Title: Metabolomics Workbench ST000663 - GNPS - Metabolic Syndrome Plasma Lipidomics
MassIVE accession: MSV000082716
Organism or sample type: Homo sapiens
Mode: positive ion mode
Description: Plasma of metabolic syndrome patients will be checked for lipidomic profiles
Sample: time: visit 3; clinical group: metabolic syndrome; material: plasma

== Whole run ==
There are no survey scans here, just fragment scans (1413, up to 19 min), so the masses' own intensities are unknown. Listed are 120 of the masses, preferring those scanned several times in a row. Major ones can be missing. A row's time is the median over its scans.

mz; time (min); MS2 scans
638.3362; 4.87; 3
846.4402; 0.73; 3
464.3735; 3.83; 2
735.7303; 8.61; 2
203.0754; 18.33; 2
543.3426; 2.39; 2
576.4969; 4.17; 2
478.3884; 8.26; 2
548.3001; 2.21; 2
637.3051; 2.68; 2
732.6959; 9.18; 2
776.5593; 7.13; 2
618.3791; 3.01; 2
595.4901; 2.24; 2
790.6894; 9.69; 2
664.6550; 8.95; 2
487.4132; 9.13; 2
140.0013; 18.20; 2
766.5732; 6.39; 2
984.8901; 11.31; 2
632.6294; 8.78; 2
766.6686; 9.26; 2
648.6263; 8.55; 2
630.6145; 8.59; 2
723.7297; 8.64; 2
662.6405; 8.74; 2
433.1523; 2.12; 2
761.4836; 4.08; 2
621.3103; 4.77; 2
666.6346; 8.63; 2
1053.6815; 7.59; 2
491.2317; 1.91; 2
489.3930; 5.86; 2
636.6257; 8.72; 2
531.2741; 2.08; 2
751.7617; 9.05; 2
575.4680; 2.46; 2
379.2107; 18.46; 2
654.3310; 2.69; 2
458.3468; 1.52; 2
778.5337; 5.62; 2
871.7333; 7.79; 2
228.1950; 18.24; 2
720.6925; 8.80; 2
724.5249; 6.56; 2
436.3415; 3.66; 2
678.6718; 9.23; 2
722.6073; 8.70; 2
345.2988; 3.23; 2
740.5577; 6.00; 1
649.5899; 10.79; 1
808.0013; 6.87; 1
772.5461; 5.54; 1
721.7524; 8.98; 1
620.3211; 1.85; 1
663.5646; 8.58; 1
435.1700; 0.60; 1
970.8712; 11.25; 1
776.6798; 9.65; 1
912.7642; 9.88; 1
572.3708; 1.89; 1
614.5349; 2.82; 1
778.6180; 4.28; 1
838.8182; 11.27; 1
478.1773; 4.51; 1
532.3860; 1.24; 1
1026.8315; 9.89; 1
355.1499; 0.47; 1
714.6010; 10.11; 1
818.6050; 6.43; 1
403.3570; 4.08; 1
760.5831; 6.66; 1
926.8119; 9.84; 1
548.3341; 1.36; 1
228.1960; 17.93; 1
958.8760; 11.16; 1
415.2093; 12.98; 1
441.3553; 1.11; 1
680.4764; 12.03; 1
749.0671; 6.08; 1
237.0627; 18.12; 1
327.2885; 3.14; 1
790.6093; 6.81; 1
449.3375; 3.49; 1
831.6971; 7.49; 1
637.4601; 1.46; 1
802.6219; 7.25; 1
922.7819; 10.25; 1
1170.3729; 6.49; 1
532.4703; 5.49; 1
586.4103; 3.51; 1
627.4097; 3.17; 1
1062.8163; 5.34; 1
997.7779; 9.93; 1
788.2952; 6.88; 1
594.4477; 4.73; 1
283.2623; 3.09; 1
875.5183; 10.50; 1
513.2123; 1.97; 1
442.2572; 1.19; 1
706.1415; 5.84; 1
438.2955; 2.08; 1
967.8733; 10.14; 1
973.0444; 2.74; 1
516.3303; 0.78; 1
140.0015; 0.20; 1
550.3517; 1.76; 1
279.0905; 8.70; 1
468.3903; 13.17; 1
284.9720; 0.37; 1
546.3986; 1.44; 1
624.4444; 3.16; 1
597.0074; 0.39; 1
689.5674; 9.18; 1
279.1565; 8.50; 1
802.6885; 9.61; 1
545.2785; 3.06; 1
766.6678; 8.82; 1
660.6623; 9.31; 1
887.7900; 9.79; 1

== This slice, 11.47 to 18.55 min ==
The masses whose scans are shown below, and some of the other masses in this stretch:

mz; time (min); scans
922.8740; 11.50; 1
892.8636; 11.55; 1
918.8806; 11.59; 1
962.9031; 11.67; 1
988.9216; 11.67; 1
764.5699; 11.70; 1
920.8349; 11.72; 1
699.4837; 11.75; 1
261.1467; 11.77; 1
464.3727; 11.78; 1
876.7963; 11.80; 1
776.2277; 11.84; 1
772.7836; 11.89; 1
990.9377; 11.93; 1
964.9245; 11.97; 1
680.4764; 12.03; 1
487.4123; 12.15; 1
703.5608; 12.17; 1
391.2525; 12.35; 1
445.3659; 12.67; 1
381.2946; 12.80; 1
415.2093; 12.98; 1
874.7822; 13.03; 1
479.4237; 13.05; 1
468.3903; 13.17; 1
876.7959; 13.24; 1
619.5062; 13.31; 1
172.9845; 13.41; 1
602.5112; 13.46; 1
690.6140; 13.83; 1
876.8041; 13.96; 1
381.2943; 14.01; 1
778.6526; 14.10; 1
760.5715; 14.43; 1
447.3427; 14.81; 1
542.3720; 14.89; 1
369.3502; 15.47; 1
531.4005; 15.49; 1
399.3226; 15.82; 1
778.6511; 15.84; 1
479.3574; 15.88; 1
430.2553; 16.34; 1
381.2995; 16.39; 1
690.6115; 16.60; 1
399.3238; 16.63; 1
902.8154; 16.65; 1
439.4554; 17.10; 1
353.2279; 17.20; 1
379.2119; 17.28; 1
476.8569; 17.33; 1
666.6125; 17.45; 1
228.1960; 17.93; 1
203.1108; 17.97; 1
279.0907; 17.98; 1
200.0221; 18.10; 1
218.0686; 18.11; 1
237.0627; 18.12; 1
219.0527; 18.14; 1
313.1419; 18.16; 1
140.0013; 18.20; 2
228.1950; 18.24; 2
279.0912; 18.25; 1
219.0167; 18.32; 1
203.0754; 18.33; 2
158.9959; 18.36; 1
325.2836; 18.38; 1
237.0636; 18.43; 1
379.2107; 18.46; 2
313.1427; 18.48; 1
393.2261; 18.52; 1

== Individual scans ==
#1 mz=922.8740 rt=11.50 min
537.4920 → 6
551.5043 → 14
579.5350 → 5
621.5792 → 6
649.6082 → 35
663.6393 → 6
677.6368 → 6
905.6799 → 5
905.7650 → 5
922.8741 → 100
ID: Lipid: TG 55:0 (C58H112O6, [M+NH4]+). Sum composition; the individual chains are not resolved.
Peaks:
551.5043: C35H67O4+
579.5350: C37H71O4+
621.5792: C40H77O4+
922.8741: C58H116NO6+ (precursor)

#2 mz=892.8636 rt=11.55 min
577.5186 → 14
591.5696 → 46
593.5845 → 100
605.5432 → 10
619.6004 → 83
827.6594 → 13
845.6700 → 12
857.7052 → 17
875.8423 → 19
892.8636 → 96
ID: Ion formula probably C57H114NO5+.
Peaks:
591.5696: C39H75O3+
593.5845: C39H77O3+
619.6004: C41H79O3+
875.8423: C57H111O5+
892.8636: C57H114NO5+ (precursor)

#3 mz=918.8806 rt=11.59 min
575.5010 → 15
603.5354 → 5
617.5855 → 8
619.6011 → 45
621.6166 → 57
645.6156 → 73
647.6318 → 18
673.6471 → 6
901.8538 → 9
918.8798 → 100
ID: Ion formula probably C59H116NO5+.
Peaks:
617.5855: C41H77O3+
619.6011: C41H79O3+
621.6166: C41H81O3+
645.6156: C43H81O3+
647.6318: C43H83O3+
673.6471: C45H85O3+
901.8538: C59H113O5+
918.8798: C59H116NO5+ (precursor)

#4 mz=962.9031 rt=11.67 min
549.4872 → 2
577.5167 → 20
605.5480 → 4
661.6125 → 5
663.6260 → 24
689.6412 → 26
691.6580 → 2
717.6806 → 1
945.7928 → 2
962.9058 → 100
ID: Level 3: TG 58:1 | C61H116O6 | [M+NH4]+. Sum composition; the individual chains are not resolved.
Peaks:
549.4872: C35H65O4+
577.5167: C37H69O4+
605.5480: C39H73O4+
661.6125: C43H81O4+
663.6260: C43H83O4+
689.6412: C45H85O4+
691.6580: C45H87O4+
962.9058: C61H120NO6+ (precursor)

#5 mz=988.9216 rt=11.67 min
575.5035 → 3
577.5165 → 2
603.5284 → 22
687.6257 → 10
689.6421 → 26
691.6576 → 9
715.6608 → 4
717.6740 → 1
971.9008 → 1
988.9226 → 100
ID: Level 3: TG 60:2 | C63H118O6 | [M+NH4]+.
Peaks:
575.5035: C37H67O4+
577.5165: C37H69O4+
687.6257: C45H83O4+
689.6421: C45H85O4+
691.6576: C45H87O4+
715.6608: C47H87O4+
717.6740: C47H89O4+
971.9008: C63H119O6+
988.9226: C63H122NO6+ (precursor)

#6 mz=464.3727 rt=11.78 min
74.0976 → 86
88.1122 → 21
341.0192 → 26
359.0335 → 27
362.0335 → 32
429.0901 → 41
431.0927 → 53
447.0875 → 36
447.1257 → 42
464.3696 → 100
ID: Fragments with one fitting formula: 88.1122 C5H14N+, 74.0976 C4H12N+.

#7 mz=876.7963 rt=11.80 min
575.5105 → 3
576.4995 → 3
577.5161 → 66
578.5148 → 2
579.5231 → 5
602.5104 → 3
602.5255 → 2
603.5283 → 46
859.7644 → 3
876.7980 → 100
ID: C55H106NO6+; most likely C55H102O6 as [M+NH4]+. No structure assigned. Confidence 1.00. Class: Glycerolipids.
Peaks:
576.4995: C36H66NO4+
577.5161: C37H69O4+
876.7980: C55H106NO6+ (precursor)

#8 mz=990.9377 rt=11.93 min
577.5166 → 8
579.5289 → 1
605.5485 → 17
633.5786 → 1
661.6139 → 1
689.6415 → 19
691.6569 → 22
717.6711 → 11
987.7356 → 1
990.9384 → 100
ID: Lipid: TG 60:1 (C63H120O6, [M+NH4]+). Only the total of carbons and double bonds is known.
Peaks:
577.5166: C37H69O4+
605.5485: C39H73O4+
689.6415: C45H85O4+
691.6569: C45H87O4+
717.6711: C47H89O4+
990.9384: C63H124NO6+ (precursor)

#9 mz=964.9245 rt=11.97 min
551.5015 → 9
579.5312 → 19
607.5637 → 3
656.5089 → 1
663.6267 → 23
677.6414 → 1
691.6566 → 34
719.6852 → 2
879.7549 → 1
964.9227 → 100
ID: [M+NH4]+ of TG 58:0, C61H118O6 (rule-based lipid annotation). Only the total of carbons and double bonds is known.
Peaks:
551.5015: C35H67O4+
579.5312: C37H71O4+
607.5637: C39H75O4+
663.6267: C43H83O4+
691.6566: C45H87O4+
964.9227: C61H122NO6+ (precursor)

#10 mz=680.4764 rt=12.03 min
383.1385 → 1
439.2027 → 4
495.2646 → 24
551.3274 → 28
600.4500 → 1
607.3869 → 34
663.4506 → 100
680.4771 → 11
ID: [M+NH4]+ of C42H63O4P; probably Tris(2,4-di-tert-butylphenyl)phosphate, CC(C)(C)c1ccc(OP(=O)(Oc2ccc(C(C)(C)C)cc2C(C)(C)C)Oc2ccc(C(C)(C)C)cc2C(C)(C)C)c(C(C)(C)C)c1 or a near isomer. Confidence 0.78. Class: Organic phosphoric acids and derivatives.
Ranked candidates for C42H63O4P [M+NH4]+:
0.36 Tris(2,4-di-tert-butylphenyl)phosphate, CC(C)(C)c1ccc(OP(=O)(Oc2ccc(C(C)(C)C)cc2C(C)(C)C)Oc2ccc(C(C)(C)C)cc2C(C)(C)C)c(C(C)(C)C)c1
0.04 tris(3,5-ditert-butylphenyl) phosphate, CC(C)(C)c1cc(OP(=O)(Oc2cc(C(C)(C)C)cc(C(C)(C)C)c2)Oc2cc(C(C)(C)C)cc(C(C)(C)C)c2)cc(C(C)(C)C)c1
0.60 not listed
Peaks:
439.2027: C26H32O4P+
495.2646: C30H40O4P+
551.3274: C34H48O4P+
607.3869: C38H56O4P+
663.4506: C42H64O4P+
680.4771: C42H67NO4P+ (precursor)

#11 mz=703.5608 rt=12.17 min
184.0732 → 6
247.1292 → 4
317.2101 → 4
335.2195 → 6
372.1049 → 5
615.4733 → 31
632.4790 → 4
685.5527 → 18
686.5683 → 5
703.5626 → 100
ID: Losses from the precursor: H2O to 685.5527. Tentative formulas, best first: C42H75N2O6+, score 0.21.

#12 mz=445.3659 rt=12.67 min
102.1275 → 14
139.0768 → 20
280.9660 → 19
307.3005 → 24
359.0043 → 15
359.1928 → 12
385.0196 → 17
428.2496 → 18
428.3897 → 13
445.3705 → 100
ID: Ion formula probably C29H49O3+. This spectrum alone may not be enough to confirm it.

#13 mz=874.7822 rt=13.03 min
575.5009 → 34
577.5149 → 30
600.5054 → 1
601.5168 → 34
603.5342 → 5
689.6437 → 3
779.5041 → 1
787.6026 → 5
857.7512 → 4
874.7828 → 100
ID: Level 3: TG 52:3 | C55H100O6 | [M+NH4]+.
Peaks:
575.5009: C37H67O4+
601.5168: C39H69O4+
603.5342: C39H71O4+
689.6437: C45H85O4+
874.7828: C55H104NO6+ (precursor)

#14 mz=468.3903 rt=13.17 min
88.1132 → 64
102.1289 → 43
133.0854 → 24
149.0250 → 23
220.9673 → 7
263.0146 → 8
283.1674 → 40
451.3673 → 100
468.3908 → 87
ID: Losses from the precursor: NH3 to 451.3673. Tentative formulas, best first: C30H50N3O+, score 0.59. If right, neutral C30H49N3O, [M+H]+. Under C30H50N3O+: assigned ions: 451.3673 C30H47N2O+, 102.1289 C6H16N+, 88.1132 C5H14N+.

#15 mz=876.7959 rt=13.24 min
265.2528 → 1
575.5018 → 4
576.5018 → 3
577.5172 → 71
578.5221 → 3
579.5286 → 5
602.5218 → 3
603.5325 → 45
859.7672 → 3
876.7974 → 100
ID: triacylglycerol; TG 52:2; C55H102O6; [M+NH4]+.
Peaks:
575.5018: C37H67O4+
576.5018: C36H66NO4+
577.5172: C37H69O4+
603.5325: C39H71O4+
876.7974: C55H106NO6+ (precursor)

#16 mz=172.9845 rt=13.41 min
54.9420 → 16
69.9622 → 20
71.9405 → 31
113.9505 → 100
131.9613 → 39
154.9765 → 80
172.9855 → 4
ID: Reads as inorganic or metal-containing ion. Confidence 0.80.

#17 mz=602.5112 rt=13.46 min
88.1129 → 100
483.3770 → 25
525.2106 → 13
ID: Ion formula probably C38H68NO4+. Confidence 0.59.
Peaks:
88.1129: C5H14N+

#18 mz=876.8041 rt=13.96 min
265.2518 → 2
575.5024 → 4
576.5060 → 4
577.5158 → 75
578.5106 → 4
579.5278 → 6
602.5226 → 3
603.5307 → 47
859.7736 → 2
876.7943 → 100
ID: C55H102O6, seen as [M+NH4]+: TG 52:2.
Peaks:
265.2518: C18H33O+
575.5024: C37H67O4+
577.5158: C37H69O4+
876.7943: C55H106NO6+ (precursor)

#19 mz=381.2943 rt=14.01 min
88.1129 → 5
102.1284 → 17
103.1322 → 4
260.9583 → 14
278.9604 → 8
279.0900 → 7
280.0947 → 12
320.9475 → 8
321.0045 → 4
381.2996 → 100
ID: Fragments with one fitting formula: 102.1284 C6H16N+, 88.1129 C5H14N+.

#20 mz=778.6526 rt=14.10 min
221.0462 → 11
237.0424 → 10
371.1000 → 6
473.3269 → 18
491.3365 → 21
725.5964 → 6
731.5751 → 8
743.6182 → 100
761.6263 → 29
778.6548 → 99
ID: Losses from the precursor: NH3 to 761.6263, H2O + NH3 to 743.6182.

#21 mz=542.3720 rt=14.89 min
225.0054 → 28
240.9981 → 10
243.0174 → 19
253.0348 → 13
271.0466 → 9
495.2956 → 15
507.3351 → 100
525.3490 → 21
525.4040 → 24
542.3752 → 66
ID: Losses from the precursor: NH3 to 525.3490, H2O + NH3 to 507.3351.

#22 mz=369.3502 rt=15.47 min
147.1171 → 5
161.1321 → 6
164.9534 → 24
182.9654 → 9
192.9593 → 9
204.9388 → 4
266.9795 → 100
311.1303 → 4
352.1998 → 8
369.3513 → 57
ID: Fragments with one fitting formula: 161.1321 C12H17+, 147.1171 C11H15+.

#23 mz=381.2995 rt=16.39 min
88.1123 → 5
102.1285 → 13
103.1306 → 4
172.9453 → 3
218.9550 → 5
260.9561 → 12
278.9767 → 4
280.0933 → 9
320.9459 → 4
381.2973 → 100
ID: Fragments with one fitting formula: 102.1285 C6H16N+, 88.1123 C5H14N+.

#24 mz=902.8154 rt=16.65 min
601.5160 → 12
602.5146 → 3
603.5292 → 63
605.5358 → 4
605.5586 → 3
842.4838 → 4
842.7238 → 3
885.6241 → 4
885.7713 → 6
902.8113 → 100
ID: [M+NH4]+ of TG 54:3, C57H104O6 (rule-based lipid annotation).
Peaks:
601.5160: C39H69O4+
602.5146: C38H68NO4+
902.8113: C57H108NO6+ (precursor)

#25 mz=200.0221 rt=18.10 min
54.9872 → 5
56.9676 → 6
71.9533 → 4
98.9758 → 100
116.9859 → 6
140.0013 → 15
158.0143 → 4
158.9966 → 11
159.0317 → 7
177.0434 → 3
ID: Reads as calcium adduct ion (CaC6H10NO4+). Confidence 0.80.

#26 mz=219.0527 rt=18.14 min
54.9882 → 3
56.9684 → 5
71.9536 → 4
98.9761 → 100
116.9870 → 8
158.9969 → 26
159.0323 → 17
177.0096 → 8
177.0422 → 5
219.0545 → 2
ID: Reads as metal adduct ion. Confidence 0.60.

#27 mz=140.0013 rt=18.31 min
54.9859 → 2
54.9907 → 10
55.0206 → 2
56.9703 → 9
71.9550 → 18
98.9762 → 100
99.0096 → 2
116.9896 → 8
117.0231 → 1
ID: Reads as inorganic or metal-containing ion. Confidence 0.80.

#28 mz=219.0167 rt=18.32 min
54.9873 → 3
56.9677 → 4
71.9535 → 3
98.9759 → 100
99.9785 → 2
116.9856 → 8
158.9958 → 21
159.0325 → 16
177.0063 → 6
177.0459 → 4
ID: Reads as metal adduct ion. Confidence 0.66.

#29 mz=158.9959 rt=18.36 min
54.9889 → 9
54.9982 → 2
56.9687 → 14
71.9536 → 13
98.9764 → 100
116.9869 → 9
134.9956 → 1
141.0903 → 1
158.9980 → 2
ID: Reads as inorganic or metal-containing ion. Confidence 0.80.

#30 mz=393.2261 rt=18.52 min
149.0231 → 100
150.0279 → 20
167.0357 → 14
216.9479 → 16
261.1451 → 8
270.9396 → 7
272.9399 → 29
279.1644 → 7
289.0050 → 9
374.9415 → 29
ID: C22H33O6+; most likely C22H32O6 as [M+H]+. No structure assigned.

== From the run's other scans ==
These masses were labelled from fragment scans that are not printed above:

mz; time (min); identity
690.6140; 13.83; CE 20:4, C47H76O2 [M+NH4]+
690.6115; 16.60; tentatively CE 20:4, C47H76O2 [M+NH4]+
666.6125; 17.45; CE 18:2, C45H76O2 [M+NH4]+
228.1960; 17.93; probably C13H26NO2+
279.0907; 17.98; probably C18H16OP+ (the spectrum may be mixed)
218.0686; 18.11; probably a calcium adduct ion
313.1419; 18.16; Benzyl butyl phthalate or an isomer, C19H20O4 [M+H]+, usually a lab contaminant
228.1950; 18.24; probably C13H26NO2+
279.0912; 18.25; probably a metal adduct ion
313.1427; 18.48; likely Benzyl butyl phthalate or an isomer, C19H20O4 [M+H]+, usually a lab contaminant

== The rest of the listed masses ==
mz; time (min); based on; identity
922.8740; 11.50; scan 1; TG 55:0, C58H112O6 [M+NH4]+
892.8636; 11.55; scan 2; tentatively C57H114NO5+
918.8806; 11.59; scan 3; tentatively C59H116NO5+
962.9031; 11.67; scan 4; TG 58:1, C61H116O6 [M+NH4]+
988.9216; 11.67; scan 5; TG 60:2, C63H118O6 [M+NH4]+
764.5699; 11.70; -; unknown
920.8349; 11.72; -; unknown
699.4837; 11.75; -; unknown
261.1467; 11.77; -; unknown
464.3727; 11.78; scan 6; unknown
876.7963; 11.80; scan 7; probably C55H102O6 [M+NH4]+
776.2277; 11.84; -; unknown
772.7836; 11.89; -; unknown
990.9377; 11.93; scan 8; TG 60:1, C63H120O6 [M+NH4]+
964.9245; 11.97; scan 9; TG 58:0, C61H118O6 [M+NH4]+
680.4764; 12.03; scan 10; likely Tris(2,4-di-tert-butylphenyl)phosphate or an isomer, C42H63O4P [M+NH4]+, usually a lab contaminant
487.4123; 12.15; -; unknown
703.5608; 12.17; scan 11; unknown
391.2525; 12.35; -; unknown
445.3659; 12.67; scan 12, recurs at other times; tentatively C29H49O3+ (perhaps background, or a peak's tail)
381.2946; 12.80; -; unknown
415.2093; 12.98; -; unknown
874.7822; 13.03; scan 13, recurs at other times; TG 52:3, C55H100O6 [M+NH4]+ (perhaps background, or a peak's tail)
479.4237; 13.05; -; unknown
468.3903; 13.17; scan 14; unknown
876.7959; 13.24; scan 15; TG 52:2, C55H102O6 [M+NH4]+
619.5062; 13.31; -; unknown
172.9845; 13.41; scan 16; probably an inorganic or metal-containing ion
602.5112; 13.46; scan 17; tentatively C38H68NO4+
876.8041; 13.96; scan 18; putatively TG 52:2, C55H102O6 [M+NH4]+
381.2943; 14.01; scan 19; unknown
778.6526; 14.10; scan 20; unknown
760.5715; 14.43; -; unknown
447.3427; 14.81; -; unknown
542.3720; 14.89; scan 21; unknown
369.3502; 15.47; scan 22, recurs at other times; unknown (perhaps background, or a peak's tail)
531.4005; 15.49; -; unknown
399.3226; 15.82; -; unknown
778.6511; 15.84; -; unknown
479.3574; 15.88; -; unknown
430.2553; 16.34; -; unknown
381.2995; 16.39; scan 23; unknown
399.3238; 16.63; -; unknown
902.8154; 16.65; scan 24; TG 54:3, C57H104O6 [M+NH4]+
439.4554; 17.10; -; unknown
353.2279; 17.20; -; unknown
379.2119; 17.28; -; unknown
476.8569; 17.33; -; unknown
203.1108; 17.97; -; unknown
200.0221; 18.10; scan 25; probably a calcium adduct ion
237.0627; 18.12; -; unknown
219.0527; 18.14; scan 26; probably a metal adduct ion
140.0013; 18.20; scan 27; probably an inorganic or metal-containing ion
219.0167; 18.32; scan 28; probably a metal adduct ion
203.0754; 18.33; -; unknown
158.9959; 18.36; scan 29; probably an inorganic or metal-containing ion
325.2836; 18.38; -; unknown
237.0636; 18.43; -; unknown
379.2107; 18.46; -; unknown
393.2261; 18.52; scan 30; probably C22H32O6 [M+H]+